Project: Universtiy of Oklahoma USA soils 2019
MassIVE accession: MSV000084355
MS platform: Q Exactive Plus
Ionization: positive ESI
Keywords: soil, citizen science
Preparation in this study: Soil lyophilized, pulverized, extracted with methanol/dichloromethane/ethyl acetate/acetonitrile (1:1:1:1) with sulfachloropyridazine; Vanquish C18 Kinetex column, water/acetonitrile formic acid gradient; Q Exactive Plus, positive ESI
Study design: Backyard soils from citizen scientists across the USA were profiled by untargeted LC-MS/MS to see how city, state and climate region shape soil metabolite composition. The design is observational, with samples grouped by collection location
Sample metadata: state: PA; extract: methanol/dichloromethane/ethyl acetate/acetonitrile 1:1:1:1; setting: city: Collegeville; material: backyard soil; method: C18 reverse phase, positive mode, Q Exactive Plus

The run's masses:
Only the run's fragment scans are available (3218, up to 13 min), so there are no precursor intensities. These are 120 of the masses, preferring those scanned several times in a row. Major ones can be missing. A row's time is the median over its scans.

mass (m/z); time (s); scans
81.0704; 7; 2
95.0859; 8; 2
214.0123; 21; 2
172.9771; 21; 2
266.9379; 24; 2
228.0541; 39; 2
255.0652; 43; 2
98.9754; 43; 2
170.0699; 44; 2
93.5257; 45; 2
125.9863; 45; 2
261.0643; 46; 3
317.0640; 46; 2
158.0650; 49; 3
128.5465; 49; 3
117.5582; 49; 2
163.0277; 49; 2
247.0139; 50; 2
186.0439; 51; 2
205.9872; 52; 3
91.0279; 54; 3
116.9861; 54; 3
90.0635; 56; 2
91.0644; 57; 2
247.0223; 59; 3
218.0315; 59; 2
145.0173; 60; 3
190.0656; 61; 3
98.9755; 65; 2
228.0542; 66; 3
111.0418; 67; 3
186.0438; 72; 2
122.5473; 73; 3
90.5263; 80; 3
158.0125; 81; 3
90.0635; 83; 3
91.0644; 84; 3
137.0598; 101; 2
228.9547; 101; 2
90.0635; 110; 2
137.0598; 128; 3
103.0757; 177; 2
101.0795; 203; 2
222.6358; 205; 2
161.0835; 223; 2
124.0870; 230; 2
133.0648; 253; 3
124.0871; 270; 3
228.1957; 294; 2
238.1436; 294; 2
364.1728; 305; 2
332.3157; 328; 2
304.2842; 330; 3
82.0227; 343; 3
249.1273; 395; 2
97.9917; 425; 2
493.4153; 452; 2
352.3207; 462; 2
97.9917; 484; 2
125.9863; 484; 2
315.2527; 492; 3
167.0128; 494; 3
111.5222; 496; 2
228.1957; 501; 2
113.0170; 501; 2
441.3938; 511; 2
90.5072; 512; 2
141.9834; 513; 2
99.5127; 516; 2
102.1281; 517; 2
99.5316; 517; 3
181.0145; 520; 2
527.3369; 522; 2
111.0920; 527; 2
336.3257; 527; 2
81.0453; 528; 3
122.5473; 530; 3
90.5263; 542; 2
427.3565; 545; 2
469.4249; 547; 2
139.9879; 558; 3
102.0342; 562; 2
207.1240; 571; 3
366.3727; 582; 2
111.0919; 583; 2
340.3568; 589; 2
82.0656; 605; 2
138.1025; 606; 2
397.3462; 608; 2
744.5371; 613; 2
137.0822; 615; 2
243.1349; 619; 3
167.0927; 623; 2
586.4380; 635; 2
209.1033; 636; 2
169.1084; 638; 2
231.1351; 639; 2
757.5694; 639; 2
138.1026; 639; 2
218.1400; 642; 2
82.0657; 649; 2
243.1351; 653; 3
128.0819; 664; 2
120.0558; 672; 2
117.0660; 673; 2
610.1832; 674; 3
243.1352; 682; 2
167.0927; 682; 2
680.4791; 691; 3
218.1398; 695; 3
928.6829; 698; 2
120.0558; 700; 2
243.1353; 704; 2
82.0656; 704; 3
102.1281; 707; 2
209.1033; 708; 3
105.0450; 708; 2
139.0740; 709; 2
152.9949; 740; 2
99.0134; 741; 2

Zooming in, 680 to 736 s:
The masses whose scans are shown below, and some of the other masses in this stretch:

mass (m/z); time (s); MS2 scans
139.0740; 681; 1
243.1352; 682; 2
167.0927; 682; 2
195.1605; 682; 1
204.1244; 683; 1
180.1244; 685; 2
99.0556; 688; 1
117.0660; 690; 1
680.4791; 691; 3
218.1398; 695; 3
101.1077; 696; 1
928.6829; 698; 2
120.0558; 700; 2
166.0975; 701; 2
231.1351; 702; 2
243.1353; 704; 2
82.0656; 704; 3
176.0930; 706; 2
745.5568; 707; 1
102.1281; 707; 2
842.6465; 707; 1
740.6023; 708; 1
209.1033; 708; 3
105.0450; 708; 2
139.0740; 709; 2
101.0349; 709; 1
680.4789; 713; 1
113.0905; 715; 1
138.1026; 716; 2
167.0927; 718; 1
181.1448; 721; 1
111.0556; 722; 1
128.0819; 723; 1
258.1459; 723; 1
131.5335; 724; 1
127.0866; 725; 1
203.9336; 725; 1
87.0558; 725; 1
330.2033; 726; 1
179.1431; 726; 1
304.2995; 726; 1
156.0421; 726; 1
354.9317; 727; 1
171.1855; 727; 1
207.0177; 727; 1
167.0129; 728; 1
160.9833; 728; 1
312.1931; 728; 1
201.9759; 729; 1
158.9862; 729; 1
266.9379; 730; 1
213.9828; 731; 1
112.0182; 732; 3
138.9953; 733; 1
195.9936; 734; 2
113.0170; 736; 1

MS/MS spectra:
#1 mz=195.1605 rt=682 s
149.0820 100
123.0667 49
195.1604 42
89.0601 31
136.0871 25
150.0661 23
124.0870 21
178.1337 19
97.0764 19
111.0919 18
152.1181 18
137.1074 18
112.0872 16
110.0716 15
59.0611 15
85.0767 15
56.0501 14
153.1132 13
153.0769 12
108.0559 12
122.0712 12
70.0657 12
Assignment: Tentative composition C10H19N4+.
Assigned peaks: 56.0501 = C3H6N+; 59.0611 = C2H7N2+; 70.0657 = C4H8N+; 85.0767 = C4H9N2+; 97.0764 = C5H9N2+; 108.0559 = C5H6N3+; 110.0716 = C5H8N3+; 111.0919 = C6H11N2+; 112.0872 = C5H10N3+; 122.0712 = C6H8N3+; 123.0667 = C5H7N4+; 124.0870 = C6H10N3+; 136.0871 = C7H10N3+; 137.1074 = C8H13N2+; 152.1181 = C8H14N3+; 153.1132 = C7H13N4+; 178.1337 = C10H16N3+; 195.1604 = C10H19N4+ (precursor)

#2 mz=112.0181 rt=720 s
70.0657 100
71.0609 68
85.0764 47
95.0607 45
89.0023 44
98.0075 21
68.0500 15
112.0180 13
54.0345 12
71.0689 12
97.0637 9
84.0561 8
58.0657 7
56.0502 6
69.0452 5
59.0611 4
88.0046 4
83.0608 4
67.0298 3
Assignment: Formula: undetermined. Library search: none.

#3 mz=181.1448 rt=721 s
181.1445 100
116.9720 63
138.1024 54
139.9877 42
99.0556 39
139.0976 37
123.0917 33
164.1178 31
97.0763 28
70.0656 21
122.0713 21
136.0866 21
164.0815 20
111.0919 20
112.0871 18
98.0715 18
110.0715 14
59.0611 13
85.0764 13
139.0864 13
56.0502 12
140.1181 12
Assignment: Tentative composition C9H17N4+.
Assigned peaks: 56.0502 = C3H6N+; 59.0611 = C2H7N2+; 70.0656 = C4H8N+; 85.0764 = C4H9N2+; 97.0763 = C5H9N2+; 98.0715 = C4H8N3+; 110.0715 = C5H8N3+; 111.0919 = C6H11N2+; 112.0871 = C5H10N3+; 122.0713 = C6H8N3+; 123.0917 = C7H11N2+; 136.0866 = C7H10N3+; 138.1024 = C7H12N3+; 139.0976 = C6H11N4+; 140.1181 = C7H14N3+; 164.1178 = C9H14N3+; 181.1445 = C9H17N4+ (precursor)

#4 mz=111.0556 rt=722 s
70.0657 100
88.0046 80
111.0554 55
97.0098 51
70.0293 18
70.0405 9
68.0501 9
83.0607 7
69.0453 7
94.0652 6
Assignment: Tentative composition C5H7N2O+. The call may need more than this one scan.

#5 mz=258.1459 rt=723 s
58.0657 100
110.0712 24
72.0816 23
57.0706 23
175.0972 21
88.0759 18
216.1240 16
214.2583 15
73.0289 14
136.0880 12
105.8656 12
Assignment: Tentative composition C12H16N7+. This scan alone may not settle the call.
Assigned peaks: 57.0706 = C4H9+; 58.0657 = C3H8N+; 72.0816 = C4H10N+; 110.0712 = C5H8N3+; 136.0880 = C7H10N3+; 175.0972 = C9H11N4+; 216.1240 = C11H14N5+

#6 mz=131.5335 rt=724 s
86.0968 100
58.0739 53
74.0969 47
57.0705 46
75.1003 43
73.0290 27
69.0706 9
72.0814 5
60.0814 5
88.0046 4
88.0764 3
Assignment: Formula: undetermined. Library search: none.

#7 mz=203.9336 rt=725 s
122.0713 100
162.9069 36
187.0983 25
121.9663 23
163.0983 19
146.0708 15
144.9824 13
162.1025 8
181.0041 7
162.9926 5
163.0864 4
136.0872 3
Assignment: Reads as inorganic or metal-containing ion. This scan alone may not settle the call.

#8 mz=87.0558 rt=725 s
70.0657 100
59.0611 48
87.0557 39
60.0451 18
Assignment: The ion is C3H7N2O+. This scan alone may not settle the call.

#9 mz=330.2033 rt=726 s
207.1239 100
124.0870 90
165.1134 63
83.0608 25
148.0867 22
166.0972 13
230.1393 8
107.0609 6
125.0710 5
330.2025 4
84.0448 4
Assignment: Low-mass fragments fit 166.0972 C8H12N3O+, 124.0870 C6H10N3+, 107.0609 C6H7N2+, 83.0608 C4H7N2+. Tentative formulas, best first: C16H24N7O+ 0.12. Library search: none.

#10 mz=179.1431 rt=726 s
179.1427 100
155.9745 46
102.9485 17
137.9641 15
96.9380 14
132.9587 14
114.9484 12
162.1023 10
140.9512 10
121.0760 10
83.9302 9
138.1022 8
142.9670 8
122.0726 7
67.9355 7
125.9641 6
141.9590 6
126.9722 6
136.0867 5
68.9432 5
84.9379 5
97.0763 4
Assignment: Tentative composition C12H19O+. The call may need more than this one scan.

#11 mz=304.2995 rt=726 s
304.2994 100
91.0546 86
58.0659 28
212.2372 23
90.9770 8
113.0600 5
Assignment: [M]+ of C21H38N; a weak lead is Benzododecinium, CCCCCCCCCCCC[N+](C)(C)Cc1ccccc1 or something close to it. Class: Benzene and substituted derivatives.
Assigned peaks: 58.0659 = C3H8N+; 91.0546 = C7H7+; 212.2372 = C14H30N+; 304.2994 = C21H38N+ (precursor)

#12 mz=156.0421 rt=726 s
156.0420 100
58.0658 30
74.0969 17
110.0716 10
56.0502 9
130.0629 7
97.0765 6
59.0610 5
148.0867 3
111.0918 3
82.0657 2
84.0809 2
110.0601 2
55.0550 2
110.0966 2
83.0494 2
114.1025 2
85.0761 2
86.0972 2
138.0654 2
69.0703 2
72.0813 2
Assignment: Tentative composition C5H11KNO2+.

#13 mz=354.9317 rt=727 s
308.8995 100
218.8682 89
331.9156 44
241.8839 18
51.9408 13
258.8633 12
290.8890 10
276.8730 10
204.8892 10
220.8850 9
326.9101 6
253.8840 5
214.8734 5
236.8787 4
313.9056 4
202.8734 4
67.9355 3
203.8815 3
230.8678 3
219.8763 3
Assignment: Reads as inorganic or metal-containing ion.

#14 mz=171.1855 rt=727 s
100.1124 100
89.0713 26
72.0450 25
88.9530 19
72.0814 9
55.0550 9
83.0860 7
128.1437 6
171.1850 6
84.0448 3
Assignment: C10H23N2+; most likely C10H22N2 as [M+H]+. No structure assigned.
Assigned peaks: 55.0550 = C4H7+; 72.0814 = C4H10N+; 83.0860 = C6H11+; 100.1124 = C6H14N+; 128.1437 = C8H18N+; 171.1850 = C10H23N2+ (precursor)

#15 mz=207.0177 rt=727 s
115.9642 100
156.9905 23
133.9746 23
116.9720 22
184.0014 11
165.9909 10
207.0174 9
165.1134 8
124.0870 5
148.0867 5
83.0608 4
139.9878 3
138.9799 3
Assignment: Reads as inorganic or metal-containing ion.

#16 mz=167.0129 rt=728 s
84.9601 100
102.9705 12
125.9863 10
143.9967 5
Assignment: Reads as inorganic or metal-containing ion.

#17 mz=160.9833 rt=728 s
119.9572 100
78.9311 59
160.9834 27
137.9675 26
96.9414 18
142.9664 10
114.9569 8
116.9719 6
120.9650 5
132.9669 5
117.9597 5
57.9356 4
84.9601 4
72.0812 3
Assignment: Reads as inorganic or metal-containing ion.

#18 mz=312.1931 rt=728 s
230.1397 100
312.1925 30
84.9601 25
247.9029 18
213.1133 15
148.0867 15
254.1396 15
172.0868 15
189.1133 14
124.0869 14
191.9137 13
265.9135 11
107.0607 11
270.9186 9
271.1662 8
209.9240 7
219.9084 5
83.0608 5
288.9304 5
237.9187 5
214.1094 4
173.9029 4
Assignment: Low-mass fragments fit 148.0867 C8H10N3+, 124.0869 C6H10N3+, 107.0607 C6H7N2+. Tentative formulas, best first: C16H22N7+ 0.09. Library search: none.

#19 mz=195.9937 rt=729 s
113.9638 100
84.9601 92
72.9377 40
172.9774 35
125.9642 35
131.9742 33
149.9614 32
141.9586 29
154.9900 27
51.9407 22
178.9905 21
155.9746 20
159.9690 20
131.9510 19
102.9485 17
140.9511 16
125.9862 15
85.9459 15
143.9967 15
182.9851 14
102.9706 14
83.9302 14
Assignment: Reads as inorganic or metal-containing ion.

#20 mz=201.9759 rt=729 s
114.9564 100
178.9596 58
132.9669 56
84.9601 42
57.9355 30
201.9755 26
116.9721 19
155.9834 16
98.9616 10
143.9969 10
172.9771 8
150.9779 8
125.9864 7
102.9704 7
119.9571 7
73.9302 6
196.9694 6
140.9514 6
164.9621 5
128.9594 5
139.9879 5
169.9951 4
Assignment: Reads as inorganic or metal-containing ion.

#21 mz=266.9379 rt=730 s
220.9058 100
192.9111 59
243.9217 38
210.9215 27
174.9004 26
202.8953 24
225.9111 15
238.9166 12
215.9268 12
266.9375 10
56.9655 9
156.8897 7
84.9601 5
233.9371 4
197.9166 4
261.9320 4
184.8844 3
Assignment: Reads as inorganic or metal-containing ion.

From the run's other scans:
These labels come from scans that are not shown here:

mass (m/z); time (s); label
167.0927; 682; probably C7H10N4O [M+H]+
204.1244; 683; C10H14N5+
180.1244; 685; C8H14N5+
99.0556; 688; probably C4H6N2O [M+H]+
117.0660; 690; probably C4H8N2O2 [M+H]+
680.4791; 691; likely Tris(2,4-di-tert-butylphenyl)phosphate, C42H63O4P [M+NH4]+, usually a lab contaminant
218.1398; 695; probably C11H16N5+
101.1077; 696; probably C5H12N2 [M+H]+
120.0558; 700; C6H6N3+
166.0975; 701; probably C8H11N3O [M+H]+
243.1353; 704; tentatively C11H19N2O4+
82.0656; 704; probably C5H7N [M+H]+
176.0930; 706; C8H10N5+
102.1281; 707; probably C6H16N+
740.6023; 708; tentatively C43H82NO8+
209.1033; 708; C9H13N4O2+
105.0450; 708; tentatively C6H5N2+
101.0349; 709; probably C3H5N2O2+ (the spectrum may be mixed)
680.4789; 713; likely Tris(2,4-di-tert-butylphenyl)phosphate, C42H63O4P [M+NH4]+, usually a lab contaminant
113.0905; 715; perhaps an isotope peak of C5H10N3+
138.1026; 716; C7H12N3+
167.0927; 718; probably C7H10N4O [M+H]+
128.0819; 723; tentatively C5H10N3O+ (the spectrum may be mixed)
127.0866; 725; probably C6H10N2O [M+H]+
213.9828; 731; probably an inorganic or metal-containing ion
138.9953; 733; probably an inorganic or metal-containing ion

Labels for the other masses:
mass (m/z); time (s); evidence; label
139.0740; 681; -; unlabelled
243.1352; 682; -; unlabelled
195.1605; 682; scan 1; tentatively C10H19N4+
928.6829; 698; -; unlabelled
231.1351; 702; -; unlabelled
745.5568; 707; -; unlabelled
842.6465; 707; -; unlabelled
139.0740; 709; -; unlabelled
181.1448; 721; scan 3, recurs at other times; tentatively C9H17N4+ (perhaps background, or a peak's tail)
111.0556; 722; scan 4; tentatively C5H7N2O+
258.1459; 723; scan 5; tentatively C12H16N7+
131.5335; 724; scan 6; unlabelled
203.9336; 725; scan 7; probably an inorganic or metal-containing ion
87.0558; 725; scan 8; probably C3H7N2O+
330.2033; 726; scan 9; unlabelled
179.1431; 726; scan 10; tentatively C12H19O+
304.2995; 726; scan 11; tentatively Benzododecinium or an isomer, C21H38N [M]+, usually a lab contaminant
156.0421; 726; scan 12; tentatively C5H11KNO2+
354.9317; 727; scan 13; probably an inorganic or metal-containing ion
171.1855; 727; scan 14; probably C10H22N2 [M+H]+
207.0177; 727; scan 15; probably an inorganic or metal-containing ion
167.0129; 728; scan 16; probably an inorganic or metal-containing ion
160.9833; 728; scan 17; probably an inorganic or metal-containing ion
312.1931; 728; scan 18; unlabelled
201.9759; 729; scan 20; probably an inorganic or metal-containing ion
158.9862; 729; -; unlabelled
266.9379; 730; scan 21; probably an inorganic or metal-containing ion
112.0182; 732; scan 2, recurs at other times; unlabelled (perhaps background, or a peak's tail)
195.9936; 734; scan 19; probably an inorganic or metal-containing ion
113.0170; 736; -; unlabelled